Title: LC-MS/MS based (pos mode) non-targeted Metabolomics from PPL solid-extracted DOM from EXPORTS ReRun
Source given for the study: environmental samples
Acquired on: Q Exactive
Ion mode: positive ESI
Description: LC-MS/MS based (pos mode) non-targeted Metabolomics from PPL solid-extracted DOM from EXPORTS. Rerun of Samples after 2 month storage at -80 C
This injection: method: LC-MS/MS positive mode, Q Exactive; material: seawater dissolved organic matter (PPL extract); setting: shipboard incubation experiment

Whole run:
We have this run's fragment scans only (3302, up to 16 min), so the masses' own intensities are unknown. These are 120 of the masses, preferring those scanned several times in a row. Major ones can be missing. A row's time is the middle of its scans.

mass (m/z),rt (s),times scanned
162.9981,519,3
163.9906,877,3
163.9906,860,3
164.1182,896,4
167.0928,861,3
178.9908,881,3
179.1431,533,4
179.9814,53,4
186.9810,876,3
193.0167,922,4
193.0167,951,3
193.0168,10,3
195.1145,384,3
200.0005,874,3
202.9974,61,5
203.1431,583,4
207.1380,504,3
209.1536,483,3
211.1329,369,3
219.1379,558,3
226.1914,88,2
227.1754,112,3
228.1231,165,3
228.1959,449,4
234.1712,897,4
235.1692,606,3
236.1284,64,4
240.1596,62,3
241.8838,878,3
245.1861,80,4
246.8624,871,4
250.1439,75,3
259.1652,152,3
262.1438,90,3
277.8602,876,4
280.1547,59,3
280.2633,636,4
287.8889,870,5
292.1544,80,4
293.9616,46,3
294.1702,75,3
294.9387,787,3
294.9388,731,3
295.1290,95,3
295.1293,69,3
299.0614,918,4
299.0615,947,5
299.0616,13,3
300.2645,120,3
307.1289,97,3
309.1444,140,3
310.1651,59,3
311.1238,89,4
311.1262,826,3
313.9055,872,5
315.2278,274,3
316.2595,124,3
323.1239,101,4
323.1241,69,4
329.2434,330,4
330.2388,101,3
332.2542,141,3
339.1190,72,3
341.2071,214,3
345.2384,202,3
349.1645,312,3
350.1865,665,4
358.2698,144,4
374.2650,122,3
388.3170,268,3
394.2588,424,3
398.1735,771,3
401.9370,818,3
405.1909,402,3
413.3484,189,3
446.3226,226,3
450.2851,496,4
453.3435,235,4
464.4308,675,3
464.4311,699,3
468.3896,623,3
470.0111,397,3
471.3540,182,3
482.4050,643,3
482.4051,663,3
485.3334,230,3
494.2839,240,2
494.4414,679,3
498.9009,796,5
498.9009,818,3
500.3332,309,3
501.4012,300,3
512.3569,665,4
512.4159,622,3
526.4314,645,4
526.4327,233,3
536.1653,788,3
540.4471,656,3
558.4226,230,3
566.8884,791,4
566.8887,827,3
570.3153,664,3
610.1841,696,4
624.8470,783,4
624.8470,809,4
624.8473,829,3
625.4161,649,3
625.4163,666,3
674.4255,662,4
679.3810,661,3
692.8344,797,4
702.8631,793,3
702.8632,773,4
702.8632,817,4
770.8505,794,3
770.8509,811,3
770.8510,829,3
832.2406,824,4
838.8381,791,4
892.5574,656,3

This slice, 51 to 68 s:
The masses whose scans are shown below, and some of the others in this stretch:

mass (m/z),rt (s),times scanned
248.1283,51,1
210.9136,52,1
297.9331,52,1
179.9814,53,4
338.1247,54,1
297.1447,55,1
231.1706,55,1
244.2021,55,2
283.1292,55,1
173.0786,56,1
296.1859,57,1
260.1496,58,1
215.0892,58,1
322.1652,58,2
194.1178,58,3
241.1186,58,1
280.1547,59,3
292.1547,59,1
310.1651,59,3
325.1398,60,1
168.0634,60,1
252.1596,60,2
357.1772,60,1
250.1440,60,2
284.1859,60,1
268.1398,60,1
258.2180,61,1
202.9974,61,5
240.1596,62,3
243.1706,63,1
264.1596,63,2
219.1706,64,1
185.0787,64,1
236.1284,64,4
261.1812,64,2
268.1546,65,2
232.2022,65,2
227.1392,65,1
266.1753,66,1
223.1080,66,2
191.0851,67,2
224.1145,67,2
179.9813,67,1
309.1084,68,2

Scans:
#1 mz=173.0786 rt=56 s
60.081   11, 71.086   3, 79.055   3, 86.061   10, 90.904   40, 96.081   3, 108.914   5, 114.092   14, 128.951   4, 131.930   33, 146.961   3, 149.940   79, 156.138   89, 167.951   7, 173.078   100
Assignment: Likely inorganic or metal-containing ion. A better scan would help confirm this. (p = 0.78)

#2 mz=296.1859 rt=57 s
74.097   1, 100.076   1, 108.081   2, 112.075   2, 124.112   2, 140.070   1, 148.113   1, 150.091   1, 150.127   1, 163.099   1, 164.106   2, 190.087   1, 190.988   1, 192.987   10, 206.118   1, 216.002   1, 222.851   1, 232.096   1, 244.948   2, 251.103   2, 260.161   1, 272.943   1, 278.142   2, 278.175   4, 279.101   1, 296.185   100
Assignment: Tentative composition C16H26NO4+.

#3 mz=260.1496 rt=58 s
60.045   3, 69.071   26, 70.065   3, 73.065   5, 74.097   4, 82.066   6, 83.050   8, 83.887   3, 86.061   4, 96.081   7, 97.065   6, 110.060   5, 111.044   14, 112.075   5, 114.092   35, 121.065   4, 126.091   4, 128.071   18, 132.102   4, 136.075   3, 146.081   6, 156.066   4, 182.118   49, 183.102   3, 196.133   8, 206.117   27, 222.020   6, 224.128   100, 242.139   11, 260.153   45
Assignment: Likely formula C12H21NO5 ([M+H]+, ion C12H22NO5+). (p = 0.83).
Peaks:
69.071 C5H9+
73.065 C4H9O+
82.066 C5H8N+
83.050 C5H7O+
86.061 C4H8NO+
96.081 C6H10N+
97.065 C6H9O+
110.060 C6H8NO+
111.044 C6H7O2+
112.075 C6H10NO+
114.092 C6H12NO+
126.091 C7H12NO+
128.071 C6H10NO2+
146.081 C6H12NO3+
182.118 C10H16NO2+ (C2H6O3 lost)
206.117 C12H16NO2+ (3 H2O lost)
224.128 C12H18NO3+ (2 H2O lost)
242.139 C12H20NO4+ (H2O lost)
260.153 C12H22NO5+ precursor

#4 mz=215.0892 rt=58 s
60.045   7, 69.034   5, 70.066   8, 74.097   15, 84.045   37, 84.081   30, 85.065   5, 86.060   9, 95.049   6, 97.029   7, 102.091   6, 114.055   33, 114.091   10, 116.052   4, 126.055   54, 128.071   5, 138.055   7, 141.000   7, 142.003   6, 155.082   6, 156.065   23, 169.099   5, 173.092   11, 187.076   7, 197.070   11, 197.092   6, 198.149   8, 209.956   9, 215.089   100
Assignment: Low-mass fragments fit 173.092 C7H13N2O3+, 155.082 C7H11N2O2+, 95.049 C6H7O+, 86.060 C4H8NO+, 85.065 C5H9O+, 84.081 C5H10N+, 84.045 C4H6NO+, 70.066 C4H8N+, 60.045 C2H6NO+. Commonly read as 84.081 (lysine or pipecolate immonium), 84.045 (glutamate or glutamine fragment), though other structures fit. No formula scored well. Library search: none.

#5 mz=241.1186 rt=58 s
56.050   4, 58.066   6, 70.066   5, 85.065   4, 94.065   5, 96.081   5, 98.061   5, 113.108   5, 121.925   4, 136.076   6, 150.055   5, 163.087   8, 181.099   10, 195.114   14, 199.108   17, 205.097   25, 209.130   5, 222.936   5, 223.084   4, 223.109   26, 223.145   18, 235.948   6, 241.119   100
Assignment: Tentative composition C11H17N2O4+. (p = 0.77).
Peaks:
56.050 C3H6N+
58.066 C3H8N+
70.066 C4H8N+
85.065 C5H9O+
94.065 C6H8N+
96.081 C6H10N+
98.061 C5H8NO+
113.108 C6H13N2+
136.076 C8H10NO+
150.055 C8H8NO2+ (C3H9NO2 lost)
163.087 C9H11N2O+ (C2H6O3 lost)
195.114 C10H15N2O2+ (CH2O2 lost)
199.108 C9H15N2O3+ (C2H2O lost)
205.097 C11H13N2O2+ (2 H2O lost)
223.084 C11H13NO4+•
223.109 C11H15N2O3+ (H2O lost)
241.119 C11H17N2O4+ precursor

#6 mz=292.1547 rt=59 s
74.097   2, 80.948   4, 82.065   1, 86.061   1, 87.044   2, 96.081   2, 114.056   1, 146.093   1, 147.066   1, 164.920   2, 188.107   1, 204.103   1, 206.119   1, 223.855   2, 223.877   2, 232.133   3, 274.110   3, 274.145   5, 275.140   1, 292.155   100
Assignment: Composition C16H22NO4+; not identified further. A better scan would help confirm this. (p = 0.91).
Peaks:
74.097 C4H12N+
82.065 C5H8N+
86.061 C4H8NO+
87.044 C4H7O2+
96.081 C6H10N+
114.056 C5H8NO2+
147.066 C6H11O4+
188.107 C12H14NO+
204.103 C12H14NO2+ (C4H8O2 lost)
206.119 C12H16NO2+ (C4H6O2 lost)
274.145 C16H20NO3+ (H2O lost)
292.155 C16H22NO4+ precursor

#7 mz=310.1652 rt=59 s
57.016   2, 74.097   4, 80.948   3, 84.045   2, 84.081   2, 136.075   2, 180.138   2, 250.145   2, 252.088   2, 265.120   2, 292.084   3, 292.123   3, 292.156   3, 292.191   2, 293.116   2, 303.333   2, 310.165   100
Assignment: Tentative composition C16H24NO5+. A better scan would help confirm this.

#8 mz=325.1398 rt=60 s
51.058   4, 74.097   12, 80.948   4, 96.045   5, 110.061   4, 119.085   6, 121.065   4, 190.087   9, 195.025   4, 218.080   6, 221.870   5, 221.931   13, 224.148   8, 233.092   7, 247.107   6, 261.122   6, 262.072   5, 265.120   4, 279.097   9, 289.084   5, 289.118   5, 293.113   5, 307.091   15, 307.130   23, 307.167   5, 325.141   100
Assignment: Tentative composition C15H21N2O6+. A better scan would help confirm this. (p = 0.79).
Peaks:
74.097 C4H12N+
96.045 C5H6NO+
110.061 C6H8NO+
119.085 C9H11+
121.065 C8H9O+
190.087 C11H12NO2+
233.092 C12H13N2O3+ (C3H8O3 lost)
262.072 C13H12NO5+
289.118 C15H17N2O4+ (2 H2O lost)
293.113 C14H17N2O5+ (CH4O lost)
307.130 C15H19N2O5+ (H2O lost)
325.141 C15H21N2O6+ precursor

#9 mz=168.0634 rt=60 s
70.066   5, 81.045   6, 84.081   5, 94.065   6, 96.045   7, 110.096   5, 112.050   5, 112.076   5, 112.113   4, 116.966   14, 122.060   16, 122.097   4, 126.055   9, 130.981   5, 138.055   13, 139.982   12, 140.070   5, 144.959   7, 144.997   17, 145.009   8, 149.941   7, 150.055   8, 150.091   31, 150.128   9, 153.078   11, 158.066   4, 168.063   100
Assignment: Low-mass fragments fit 126.055 C6H8NO2+, 112.076 C6H10NO+, 112.050 C4H6N3O+, 96.045 C5H6NO+, 84.081 C5H10N+, 70.066 C4H8N+. No formula scored well. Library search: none.

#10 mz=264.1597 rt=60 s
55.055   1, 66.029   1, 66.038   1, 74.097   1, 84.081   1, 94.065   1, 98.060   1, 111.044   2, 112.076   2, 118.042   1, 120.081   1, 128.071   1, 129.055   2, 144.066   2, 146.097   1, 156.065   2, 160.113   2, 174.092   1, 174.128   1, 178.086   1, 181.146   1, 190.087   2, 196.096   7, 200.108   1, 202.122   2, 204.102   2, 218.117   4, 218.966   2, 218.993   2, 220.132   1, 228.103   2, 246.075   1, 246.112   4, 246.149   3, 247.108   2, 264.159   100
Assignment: Tentative composition C15H22NO3+. (p = 0.59).
Peaks:
55.055 C4H7+
74.097 C4H12N+
84.081 C5H10N+
94.065 C6H8N+
98.060 C5H8NO+
111.044 C6H7O2+
112.076 C6H10NO+
118.042 C8H6O+•
120.081 C8H10N+
128.071 C6H10NO2+
129.055 C6H9O3+
144.066 C6H10NO3+
146.097 C10H12N+
156.065 C7H10NO3+
160.113 C11H14N+
174.092 C11H12NO+ (C4H10O2 lost)
174.128 C12H16N+ (C3H6O3 lost)
190.087 C11H12NO2+ (C4H10O lost)
196.096 C10H14NO3+ (C5H8 lost)
200.108 C13H14NO+
204.102 C12H14NO2+ (C3H8O lost)
246.149 C15H20NO2+ (H2O lost)
264.159 C15H22NO3+ precursor

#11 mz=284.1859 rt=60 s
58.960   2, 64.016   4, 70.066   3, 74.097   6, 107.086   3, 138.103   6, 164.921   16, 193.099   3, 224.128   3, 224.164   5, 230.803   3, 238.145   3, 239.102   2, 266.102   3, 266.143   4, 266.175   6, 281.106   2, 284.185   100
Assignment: Composition C15H26NO4+; not identified further.

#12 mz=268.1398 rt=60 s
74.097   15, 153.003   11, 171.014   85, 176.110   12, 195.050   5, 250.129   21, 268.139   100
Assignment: Mass differences fit H2O to 250.129. Low-mass fragments fit 74.097 C4H12N+. No formula scored well. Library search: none.

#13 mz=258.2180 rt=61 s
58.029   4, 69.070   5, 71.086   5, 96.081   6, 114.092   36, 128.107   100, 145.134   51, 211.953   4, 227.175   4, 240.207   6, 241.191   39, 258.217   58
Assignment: Tentatively 6-amino-N-[6-(methylamino)-6-oxohexyl]hexanamide, CNC(=O)CCCCCNC(=O)CCCCCN (C13H27N3O2, [M+H]+). (p = 0.57).
Ranked candidates for C13H27N3O2 [M+H]+:
6-amino-N-[6-(methylamino)-6-oxohexyl]hexanamide, CNC(=O)CCCCCNC(=O)CCCCCN 0.57
not listed 0.43
Peaks:
58.029 C2H4NO+
69.070 C5H9+
71.086 C5H11+
96.081 C6H10N+
114.092 C6H12NO+
128.107 C7H14NO+
145.134 C7H17N2O+
227.175 C12H23N2O2+ (CH5N lost)
240.207 C13H26N3O+ (H2O lost)
241.191 C13H25N2O2+ (NH3 lost)
258.217 C13H28N3O2+ precursor

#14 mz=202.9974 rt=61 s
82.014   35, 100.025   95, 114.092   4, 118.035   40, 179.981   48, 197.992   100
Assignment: Probably not a sample metabolite as such: magnesium adduct ion, MgC4H7N2O4S+. (p = 0.50)

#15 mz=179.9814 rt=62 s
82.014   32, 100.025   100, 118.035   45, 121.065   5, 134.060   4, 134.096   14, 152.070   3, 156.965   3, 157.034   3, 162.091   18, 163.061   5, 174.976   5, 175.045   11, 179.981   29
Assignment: Mass differences fit SO3 to 100.025. No formula scored well. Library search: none.

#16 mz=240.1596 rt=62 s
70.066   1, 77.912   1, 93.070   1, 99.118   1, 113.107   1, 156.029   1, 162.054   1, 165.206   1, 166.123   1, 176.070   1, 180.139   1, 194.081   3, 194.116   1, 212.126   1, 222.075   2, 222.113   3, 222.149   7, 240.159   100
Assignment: Composition C13H22NO3+; not identified further.

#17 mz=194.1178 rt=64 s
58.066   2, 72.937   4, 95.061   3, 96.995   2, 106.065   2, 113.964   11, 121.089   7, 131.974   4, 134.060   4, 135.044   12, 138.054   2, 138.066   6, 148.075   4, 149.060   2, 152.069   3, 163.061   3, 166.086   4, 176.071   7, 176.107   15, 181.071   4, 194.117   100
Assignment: Tentative composition C11H16NO2+.

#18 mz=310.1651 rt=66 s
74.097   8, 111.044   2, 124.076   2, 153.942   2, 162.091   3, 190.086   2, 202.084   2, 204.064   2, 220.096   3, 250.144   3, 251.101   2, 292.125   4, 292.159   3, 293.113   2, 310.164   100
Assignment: Tentative composition C16H24NO5+. A better scan would help confirm this.

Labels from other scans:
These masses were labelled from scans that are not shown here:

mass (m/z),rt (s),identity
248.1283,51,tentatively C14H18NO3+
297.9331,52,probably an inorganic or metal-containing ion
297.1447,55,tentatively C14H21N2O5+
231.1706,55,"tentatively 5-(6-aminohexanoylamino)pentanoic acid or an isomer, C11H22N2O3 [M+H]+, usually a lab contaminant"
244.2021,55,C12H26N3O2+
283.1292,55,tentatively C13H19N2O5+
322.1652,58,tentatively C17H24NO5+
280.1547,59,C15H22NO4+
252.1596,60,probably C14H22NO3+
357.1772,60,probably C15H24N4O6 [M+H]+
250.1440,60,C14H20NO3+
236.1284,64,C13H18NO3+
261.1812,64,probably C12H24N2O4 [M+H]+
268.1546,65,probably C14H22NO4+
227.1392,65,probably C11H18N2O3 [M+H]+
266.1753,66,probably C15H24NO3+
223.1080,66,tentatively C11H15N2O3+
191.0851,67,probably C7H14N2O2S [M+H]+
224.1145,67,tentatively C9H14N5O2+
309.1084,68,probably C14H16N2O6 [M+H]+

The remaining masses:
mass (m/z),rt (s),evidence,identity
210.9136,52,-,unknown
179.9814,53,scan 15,unknown
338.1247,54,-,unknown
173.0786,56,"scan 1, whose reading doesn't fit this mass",unknown
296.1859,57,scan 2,tentatively C16H26NO4+
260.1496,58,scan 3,probably C12H21NO5 [M+H]+
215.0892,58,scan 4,unknown
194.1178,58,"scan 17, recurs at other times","tentatively C11H16NO2+ (perhaps background, or a peak's tail)"
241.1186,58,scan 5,tentatively C11H17N2O4+
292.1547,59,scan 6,probably C16H22NO4+
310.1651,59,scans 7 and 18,tentatively C16H24NO5+
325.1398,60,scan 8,tentatively C15H21N2O6+
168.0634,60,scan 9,unknown
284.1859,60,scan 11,probably C15H26NO4+
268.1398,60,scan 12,unknown
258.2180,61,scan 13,"tentatively 6-amino-N-[6-(methylamino)-6-oxohexyl]hexanamide, C13H27N3O2 [M+H]+, usually a lab contaminant"
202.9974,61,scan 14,probably a magnesium adduct ion
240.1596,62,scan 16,probably C13H22NO3+
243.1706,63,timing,probably [M+H-H2O]+ of the molecule that gives 261.1812 (C12H24N2O4)
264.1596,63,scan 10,tentatively C15H22NO3+
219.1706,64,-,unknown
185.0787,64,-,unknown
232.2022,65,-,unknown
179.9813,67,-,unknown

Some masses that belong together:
- At 64 s, 2 masses probably come from one molecule, C12H24N2O4: 261.1812 [M+H]+ and 243.1706 [M+H-H2O]+.